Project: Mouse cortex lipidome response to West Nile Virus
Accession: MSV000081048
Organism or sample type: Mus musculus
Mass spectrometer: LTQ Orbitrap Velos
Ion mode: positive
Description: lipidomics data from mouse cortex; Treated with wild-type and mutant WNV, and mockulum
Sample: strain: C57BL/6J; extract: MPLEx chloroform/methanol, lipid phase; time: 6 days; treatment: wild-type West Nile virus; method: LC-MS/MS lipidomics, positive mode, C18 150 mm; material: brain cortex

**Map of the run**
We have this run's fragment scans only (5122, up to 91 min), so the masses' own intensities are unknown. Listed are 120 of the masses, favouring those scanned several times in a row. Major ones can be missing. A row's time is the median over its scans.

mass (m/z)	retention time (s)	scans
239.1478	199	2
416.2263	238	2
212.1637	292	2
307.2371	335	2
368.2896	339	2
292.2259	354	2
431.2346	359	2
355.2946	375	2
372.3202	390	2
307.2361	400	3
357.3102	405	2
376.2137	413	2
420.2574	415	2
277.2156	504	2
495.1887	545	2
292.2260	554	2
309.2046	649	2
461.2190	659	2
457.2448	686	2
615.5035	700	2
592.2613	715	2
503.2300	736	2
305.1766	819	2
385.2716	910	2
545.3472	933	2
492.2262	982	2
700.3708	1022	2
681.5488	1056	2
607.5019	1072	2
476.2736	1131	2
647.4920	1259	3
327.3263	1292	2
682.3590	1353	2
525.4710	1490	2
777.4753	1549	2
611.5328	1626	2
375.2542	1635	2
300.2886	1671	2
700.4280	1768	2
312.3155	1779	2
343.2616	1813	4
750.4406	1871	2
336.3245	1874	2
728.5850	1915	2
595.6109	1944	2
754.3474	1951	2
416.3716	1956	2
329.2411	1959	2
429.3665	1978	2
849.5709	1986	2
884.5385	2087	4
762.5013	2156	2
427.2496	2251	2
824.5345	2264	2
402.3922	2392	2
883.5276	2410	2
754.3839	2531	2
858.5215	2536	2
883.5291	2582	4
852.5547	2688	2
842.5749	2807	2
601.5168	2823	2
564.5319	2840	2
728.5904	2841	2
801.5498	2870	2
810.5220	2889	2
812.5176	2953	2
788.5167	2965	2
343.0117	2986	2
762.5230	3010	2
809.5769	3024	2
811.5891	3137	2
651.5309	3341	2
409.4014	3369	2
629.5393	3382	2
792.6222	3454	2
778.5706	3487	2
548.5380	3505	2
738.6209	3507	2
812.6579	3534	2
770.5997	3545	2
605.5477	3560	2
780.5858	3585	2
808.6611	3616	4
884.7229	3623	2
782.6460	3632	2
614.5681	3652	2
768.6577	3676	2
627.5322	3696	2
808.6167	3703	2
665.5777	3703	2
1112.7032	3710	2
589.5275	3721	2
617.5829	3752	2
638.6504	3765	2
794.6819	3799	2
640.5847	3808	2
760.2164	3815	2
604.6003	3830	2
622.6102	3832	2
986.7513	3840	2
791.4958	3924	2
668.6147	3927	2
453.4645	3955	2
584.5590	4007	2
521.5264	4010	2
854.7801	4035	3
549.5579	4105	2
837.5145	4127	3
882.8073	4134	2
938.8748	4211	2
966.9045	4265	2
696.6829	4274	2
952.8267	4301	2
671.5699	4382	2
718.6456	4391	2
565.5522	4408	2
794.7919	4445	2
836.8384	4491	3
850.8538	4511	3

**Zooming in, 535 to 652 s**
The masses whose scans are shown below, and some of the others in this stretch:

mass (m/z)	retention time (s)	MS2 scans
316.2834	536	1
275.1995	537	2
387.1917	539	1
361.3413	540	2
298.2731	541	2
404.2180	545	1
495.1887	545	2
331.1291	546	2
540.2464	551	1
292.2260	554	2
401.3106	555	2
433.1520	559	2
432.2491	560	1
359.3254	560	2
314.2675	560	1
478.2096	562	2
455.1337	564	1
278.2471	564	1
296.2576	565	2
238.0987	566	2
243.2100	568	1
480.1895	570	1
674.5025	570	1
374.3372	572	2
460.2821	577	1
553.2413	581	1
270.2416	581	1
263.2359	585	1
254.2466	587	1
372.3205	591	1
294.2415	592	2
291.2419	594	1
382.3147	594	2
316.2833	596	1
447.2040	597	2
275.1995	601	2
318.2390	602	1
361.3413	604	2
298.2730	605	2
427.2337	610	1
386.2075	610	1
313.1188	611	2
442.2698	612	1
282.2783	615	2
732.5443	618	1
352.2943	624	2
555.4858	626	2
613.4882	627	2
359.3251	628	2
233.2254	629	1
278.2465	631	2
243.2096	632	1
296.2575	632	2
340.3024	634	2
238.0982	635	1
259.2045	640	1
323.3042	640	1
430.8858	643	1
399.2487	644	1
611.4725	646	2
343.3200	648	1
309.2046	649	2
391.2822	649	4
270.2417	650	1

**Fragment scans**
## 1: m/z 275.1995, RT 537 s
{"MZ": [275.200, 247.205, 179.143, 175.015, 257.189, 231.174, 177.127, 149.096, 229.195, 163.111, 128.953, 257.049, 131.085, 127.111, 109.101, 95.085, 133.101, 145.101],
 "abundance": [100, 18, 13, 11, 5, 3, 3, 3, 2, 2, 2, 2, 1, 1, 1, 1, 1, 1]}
Composition C18H27O2+; not identified further.
Fragment ions:
275.200 C18H27O2+ (precursor)
257.189 C18H25O+
247.205 C17H27O+
231.174 C16H23O+
229.195 C17H25+
179.143 C12H19O+
177.127 C12H17O+
163.111 C11H15O+
149.096 C10H13O+
145.101 C11H13+
133.101 C10H13+
131.085 C10H11+
127.111 C8H15O+
109.101 C8H13+
95.085 C7H11+

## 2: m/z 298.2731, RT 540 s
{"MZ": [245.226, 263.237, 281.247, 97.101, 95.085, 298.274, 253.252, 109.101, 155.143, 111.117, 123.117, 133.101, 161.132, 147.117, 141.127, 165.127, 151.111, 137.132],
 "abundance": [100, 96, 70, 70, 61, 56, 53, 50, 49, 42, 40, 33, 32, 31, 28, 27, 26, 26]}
Composition C18H36NO2+; not identified further. Likely class: Fatty Acyls.
Fragment ions:
298.274 C18H36NO2+ (precursor)
281.247 C18H33O2+
263.237 C18H31O+
253.252 C17H33O+
245.226 C18H29+
161.132 C12H17+
155.143 C10H19O+
151.111 C10H15O+
147.117 C11H15+
141.127 C9H17O+
137.132 C10H17+
133.101 C10H13+
123.117 C9H15+
111.117 C8H15+
109.101 C8H13+
97.101 C7H13+
95.085 C7H11+

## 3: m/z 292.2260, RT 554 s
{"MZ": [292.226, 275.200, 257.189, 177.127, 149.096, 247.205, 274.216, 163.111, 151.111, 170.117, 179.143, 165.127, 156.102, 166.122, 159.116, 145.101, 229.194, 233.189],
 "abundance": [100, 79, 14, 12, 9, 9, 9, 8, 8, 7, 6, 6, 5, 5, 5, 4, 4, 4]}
Composition C18H30NO2+; not identified further.
Fragment ions:
292.226 C18H30NO2+ (precursor)
275.200 C18H27O2+
274.216 C18H28NO+
257.189 C18H25O+
247.205 C17H27O+
233.189 C16H25O+
229.194 C17H25+
179.143 C12H19O+
177.127 C12H17O+
170.117 C9H16NO2+
166.122 C10H16NO+
165.127 C11H17O+
163.111 C11H15O+
159.116 C12H15+
156.102 C8H14NO2+
151.111 C10H15O+
149.096 C10H13O+
145.101 C11H13+

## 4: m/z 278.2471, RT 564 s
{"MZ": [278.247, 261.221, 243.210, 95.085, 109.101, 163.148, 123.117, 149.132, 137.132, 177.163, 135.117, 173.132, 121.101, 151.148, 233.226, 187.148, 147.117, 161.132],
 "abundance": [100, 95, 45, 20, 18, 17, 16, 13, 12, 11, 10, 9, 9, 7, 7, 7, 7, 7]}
Composition C18H32NO+; not identified further.
Fragment ions:
278.247 C18H32NO+ (precursor)
261.221 C18H29O+
243.210 C18H27+
233.226 C17H29+
177.163 C13H21+
163.148 C12H19+
161.132 C12H17+
151.148 C11H19+
149.132 C11H17+
147.117 C11H15+
137.132 C10H17+
135.117 C10H15+
123.117 C9H15+
121.101 C9H13+
109.101 C8H13+
95.085 C7H11+

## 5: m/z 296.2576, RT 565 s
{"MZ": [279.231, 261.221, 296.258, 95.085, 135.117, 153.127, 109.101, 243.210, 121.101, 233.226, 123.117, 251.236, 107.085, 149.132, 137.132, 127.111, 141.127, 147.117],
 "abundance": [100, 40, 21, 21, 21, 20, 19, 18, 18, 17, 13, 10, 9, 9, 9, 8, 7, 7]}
Composition C18H34NO2+; not identified further.
Fragment ions:
296.258 C18H34NO2+ (precursor)
279.231 C18H31O2+
261.221 C18H29O+
251.236 C17H31O+
243.210 C18H27+
233.226 C17H29+
153.127 C10H17O+
149.132 C11H17+
147.117 C11H15+
141.127 C9H17O+
137.132 C10H17+
135.117 C10H15+
127.111 C8H15O+
123.117 C9H15+
121.101 C9H13+
109.101 C8H13+
107.085 C8H11+
95.085 C7H11+

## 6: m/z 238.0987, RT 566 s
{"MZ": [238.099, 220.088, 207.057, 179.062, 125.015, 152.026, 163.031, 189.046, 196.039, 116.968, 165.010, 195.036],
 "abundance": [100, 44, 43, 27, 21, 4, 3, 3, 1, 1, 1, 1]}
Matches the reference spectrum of Ketamine. Formula C13H16ClNO, ion [M+H]+, structure CNC1(c2ccccc2Cl)CCCCC1=O. Compound class: Benzenoids > Benzene and substituted derivatives.
Fragment ions:
238.099 C13H17ClNO+ (precursor)
220.088 C13H15ClN+
207.057 C12H12ClO+
189.046 C12H10Cl+
179.062 C11H12Cl+
163.031 C10H8Cl+
152.026 C8H7ClN+
125.015 C7H6Cl+ chlorobenzyl

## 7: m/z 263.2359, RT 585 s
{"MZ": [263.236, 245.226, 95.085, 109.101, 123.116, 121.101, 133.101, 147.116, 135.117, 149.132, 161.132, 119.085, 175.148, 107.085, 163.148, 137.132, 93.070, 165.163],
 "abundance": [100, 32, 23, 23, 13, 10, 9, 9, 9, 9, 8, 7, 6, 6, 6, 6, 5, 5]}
Composition C18H31O+; not identified further.
Fragment ions:
263.236 C18H31O+ (precursor)
245.226 C18H29+
175.148 C13H19+
165.163 C12H21+
163.148 C12H19+
161.132 C12H17+
149.132 C11H17+
147.116 C11H15+
137.132 C10H17+
135.117 C10H15+
133.101 C10H13+
123.116 C9H15+
121.101 C9H13+
119.085 C9H11+
109.101 C8H13+
107.085 C8H11+
95.085 C7H11+
93.070 C7H9+

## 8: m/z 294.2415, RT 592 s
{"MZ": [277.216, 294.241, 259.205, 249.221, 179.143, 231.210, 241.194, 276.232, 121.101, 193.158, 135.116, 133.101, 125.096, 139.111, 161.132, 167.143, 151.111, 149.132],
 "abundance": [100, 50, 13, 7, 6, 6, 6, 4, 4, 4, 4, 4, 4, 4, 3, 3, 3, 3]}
Composition C18H32NO2+; not identified further.
Fragment ions:
294.241 C18H32NO2+ (precursor)
277.216 C18H29O2+
276.232 C18H30NO+
259.205 C18H27O+
249.221 C17H29O+
241.194 C18H25+
231.210 C17H27+
179.143 C12H19O+

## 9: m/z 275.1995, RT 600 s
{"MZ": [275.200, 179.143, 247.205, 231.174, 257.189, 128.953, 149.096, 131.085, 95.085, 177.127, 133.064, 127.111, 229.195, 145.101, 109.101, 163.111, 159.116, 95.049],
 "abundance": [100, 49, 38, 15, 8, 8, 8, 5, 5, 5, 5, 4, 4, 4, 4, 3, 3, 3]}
Composition C18H27O2+; not identified further.
Fragment ions:
275.200 C18H27O2+ (precursor)
257.189 C18H25O+
247.205 C17H27O+
231.174 C16H23O+
229.195 C17H25+
179.143 C12H19O+
177.127 C12H17O+
163.111 C11H15O+
159.116 C12H15+
149.096 C10H13O+
145.101 C11H13+
133.064 C9H9O+
131.085 C10H11+
127.111 C8H15O+
109.101 C8H13+
95.085 C7H11+
95.049 C6H7O+

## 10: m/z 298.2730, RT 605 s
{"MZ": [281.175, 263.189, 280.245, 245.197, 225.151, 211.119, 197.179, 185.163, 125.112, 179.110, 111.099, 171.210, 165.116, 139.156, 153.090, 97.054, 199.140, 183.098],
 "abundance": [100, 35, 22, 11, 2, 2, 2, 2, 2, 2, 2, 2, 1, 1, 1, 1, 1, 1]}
Best ion formula, uncertain: C18H36NO2+. Much of the strong signal is not assigned to this ion.

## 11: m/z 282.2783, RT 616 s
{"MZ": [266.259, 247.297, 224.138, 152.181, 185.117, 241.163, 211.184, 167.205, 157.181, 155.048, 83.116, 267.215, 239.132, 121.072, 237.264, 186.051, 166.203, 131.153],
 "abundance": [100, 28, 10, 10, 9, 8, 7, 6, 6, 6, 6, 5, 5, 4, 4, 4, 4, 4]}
Best ion formula, uncertain: C18H36NO+.

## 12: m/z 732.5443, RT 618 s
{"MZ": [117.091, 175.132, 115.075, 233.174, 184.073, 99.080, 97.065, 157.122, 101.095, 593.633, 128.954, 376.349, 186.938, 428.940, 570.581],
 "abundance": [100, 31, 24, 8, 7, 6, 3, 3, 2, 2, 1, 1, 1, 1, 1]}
Likely PPG (12), CC(O)COC(C)COC(C)COC(C)COC(C)COC(C)COC(C)COC(C)COC(C)COC(C)COC(C)COC(C)CO (C36H74O13, [M+NH4]+). Likely class: Organooxygen compounds.
Chance of each structure for C36H74O13 [M+NH4]+:
PPG (12), CC(O)COC(C)COC(C)COC(C)COC(C)COC(C)COC(C)COC(C)COC(C)COC(C)COC(C)COC(C)CO: 0.89
none of these: 0.11
Fragment ions:
233.174 C12H25O4+
175.132 C9H19O3+
117.091 C6H13O2+
115.075 C6H11O2+
99.080 C6H11O+

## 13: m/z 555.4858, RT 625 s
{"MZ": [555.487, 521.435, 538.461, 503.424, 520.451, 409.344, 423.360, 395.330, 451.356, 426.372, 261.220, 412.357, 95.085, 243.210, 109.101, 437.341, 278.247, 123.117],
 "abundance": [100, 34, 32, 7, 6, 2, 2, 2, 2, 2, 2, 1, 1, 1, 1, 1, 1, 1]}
Best ion formula, uncertain: C36H63N2O2+. This scan alone may not settle the call.

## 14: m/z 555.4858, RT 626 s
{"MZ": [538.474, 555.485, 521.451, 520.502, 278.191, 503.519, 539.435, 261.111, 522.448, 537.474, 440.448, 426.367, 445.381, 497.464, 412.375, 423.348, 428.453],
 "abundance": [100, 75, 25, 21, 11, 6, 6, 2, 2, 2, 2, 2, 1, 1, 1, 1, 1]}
Best ion formula, uncertain: C36H63N2O2+. This scan alone may not settle the call. Much of the strong signal is not assigned to this ion.

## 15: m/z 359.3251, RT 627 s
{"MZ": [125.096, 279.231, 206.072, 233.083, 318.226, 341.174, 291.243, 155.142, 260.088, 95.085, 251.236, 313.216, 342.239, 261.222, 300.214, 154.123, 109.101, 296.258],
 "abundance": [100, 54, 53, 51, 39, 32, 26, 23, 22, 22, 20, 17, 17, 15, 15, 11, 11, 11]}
Fragments with one fitting formula: 154.123 C9H16NO+, 109.101 C8H13+, 95.085 C7H11+.

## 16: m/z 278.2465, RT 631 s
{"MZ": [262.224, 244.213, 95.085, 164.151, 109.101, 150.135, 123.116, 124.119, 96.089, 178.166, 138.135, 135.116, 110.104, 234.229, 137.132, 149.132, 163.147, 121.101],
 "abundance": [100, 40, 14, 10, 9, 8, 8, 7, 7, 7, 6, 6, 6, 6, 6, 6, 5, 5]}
Composition C18H32NO+; not identified further. This scan alone may not settle the call. Much of the strong signal is not assigned to this ion.

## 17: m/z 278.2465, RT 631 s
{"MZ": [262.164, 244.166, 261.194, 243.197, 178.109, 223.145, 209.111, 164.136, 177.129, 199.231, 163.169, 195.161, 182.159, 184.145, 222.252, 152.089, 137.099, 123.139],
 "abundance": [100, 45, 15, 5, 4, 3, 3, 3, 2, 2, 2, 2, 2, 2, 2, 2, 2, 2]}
Composition C18H32NO+; not identified further. This scan alone may not settle the call. Much of the strong signal is not assigned to this ion.

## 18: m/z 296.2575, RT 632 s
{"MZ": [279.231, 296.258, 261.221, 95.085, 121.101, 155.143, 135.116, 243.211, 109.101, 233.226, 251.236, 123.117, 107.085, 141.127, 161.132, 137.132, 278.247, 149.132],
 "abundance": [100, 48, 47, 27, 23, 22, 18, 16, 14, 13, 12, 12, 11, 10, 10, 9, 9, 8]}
Composition C18H34NO2+; not identified further.
Fragment ions:
296.258 C18H34NO2+ (precursor)
279.231 C18H31O2+
278.247 C18H32NO+
261.221 C18H29O+
251.236 C17H31O+
243.211 C18H27+
233.226 C17H29+
161.132 C12H17+
155.143 C10H19O+
149.132 C11H17+
141.127 C9H17O+
137.132 C10H17+
135.116 C10H15+
123.117 C9H15+
121.101 C9H13+
109.101 C8H13+
107.085 C8H11+
95.085 C7H11+

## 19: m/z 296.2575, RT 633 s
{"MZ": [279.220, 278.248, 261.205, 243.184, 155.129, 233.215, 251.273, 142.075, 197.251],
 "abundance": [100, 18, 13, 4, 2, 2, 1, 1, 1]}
Composition C18H34NO2+; not identified further. This scan alone may not settle the call.

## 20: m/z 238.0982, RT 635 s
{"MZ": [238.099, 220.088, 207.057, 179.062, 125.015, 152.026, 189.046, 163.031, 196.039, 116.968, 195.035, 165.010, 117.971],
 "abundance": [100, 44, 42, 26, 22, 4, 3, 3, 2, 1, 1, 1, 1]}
Ketamine, C13H16ClNO, [M+H]+, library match (level 2). SMILES CNC1(c2ccccc2Cl)CCCCC1=O No standard was run, so an isomer is possible.
Fragment ions:
238.099 C13H17ClNO+ (precursor)
220.088 C13H15ClN+
207.057 C12H12ClO+
189.046 C12H10Cl+
179.062 C11H12Cl+
163.031 C10H8Cl+
152.026 C8H7ClN+
125.015 C7H6Cl+ chlorobenzyl

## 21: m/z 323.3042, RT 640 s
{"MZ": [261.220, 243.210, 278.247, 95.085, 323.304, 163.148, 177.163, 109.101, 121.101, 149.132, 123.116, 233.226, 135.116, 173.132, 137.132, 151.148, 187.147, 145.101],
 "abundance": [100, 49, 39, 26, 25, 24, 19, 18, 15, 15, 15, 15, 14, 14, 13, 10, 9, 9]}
Best ion formula, uncertain: C20H39N2O+. This ion alone may not settle the call.
Fragment ions:
323.304 C20H39N2O+ (precursor)
278.247 C18H32NO+
233.226 C17H29+
177.163 C13H21+
173.132 C13H17+
163.148 C12H19+
151.148 C11H19+
149.132 C11H17+
145.101 C11H13+
137.132 C10H17+
135.116 C10H15+
123.116 C9H15+
121.101 C9H13+
109.101 C8H13+
95.085 C7H11+

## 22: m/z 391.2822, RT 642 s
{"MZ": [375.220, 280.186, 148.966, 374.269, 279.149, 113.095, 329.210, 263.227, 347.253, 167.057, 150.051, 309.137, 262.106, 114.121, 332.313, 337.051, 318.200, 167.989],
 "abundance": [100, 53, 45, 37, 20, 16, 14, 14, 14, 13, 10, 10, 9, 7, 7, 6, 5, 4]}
Best ion formula, uncertain: C24H39O4+. Much of the strong signal is not assigned to this ion.

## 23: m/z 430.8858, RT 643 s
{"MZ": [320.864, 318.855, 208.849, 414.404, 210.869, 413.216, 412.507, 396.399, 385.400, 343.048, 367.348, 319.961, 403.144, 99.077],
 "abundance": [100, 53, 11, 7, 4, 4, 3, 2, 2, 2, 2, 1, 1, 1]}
Likely inorganic or metal-containing ion. This scan alone may not settle the call.

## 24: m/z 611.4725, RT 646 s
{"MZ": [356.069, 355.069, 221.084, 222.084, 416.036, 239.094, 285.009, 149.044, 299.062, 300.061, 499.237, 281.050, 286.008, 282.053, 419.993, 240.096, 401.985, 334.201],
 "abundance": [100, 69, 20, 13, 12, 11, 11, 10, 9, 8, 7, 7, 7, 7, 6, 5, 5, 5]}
Likely siloxane background ion.

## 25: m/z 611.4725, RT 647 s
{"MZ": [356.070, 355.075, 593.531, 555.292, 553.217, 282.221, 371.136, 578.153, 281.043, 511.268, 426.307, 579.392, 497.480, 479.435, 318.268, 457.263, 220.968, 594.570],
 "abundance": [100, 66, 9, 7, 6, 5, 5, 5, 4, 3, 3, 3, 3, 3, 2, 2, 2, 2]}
Likely siloxane background ion. This scan alone may not settle the call.

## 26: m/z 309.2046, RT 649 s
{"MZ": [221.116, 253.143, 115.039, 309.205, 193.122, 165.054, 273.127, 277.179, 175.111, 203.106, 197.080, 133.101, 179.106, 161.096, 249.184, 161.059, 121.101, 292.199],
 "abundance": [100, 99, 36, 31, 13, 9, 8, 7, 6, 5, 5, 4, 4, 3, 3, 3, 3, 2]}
Composition C18H29O4+; not identified further.
Fragment ions:
309.205 C18H29O4+ (precursor)
277.179 C17H25O3+
253.143 C14H21O4+
221.116 C13H17O3+
197.080 C10H13O4+
193.122 C12H17O2+
175.111 C12H15O+
165.054 C9H9O3+
115.039 C5H7O3+

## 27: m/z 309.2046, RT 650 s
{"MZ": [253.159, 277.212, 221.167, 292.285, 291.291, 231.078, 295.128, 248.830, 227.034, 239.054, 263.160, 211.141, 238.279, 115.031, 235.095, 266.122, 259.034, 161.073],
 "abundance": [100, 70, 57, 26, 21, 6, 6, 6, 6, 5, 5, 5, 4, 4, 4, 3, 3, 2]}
Composition C18H29O4+; not identified further. This scan alone may not settle the call. Much of the strong signal is not assigned to this ion.

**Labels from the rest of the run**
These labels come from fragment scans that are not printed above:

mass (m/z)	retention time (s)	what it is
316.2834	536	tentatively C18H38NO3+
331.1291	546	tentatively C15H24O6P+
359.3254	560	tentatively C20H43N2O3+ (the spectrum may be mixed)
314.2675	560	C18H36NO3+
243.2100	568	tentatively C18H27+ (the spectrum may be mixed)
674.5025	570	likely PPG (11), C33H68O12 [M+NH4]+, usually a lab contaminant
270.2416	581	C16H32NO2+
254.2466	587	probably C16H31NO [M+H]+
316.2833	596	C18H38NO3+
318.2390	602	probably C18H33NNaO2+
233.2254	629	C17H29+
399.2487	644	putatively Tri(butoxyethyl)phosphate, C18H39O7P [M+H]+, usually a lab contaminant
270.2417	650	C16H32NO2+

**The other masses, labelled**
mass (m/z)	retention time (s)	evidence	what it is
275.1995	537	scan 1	C18H27O2+
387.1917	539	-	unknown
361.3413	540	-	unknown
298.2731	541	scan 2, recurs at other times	C18H36NO2+ (perhaps background, or a peak's tail)
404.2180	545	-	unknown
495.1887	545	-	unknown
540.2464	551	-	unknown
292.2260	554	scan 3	C18H30NO2+
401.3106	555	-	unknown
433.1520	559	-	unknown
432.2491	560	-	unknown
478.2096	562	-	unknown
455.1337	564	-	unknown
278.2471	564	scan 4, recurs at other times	C18H32NO+ (perhaps background, or a peak's tail)
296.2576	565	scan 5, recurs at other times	C18H34NO2+ (perhaps background, or a peak's tail)
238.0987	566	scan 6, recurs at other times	putatively Ketamine, C13H16ClNO [M+H]+ (perhaps background, or a peak's tail)
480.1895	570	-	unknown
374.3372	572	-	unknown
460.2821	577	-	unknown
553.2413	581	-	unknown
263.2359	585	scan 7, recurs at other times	C18H31O+ (perhaps background, or a peak's tail)
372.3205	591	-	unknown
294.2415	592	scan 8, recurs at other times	C18H32NO2+ (perhaps background, or a peak's tail)
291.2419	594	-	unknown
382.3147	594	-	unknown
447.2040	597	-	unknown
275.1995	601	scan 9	C18H27O2+
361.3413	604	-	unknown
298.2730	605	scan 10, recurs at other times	tentatively C18H36NO2+ (the spectrum may be mixed) (perhaps background, or a peak's tail)
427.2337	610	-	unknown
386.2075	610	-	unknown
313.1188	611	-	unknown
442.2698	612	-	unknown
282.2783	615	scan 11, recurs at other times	tentatively C18H36NO+ (perhaps background, or a peak's tail)
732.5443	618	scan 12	likely PPG (12), C36H74O13 [M+NH4]+, usually a lab contaminant
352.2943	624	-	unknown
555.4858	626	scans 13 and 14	tentatively C36H63N2O2+
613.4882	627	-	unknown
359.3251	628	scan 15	unknown
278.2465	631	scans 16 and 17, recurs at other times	probably C18H32NO+ (the spectrum may be mixed) (perhaps background, or a peak's tail)
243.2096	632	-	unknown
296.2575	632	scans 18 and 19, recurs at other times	C18H34NO2+ (perhaps background, or a peak's tail)
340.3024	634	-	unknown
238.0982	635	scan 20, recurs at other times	putatively Ketamine, C13H16ClNO [M+H]+ (perhaps background, or a peak's tail)
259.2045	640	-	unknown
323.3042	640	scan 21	tentatively C20H39N2O+
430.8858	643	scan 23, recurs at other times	probably an inorganic or metal-containing ion (perhaps background, or a peak's tail)
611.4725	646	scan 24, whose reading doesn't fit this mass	unknown
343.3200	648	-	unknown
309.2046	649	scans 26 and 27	C18H29O4+
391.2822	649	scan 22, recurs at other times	tentatively C24H39O4+ (the spectrum may be mixed) (perhaps background, or a peak's tail)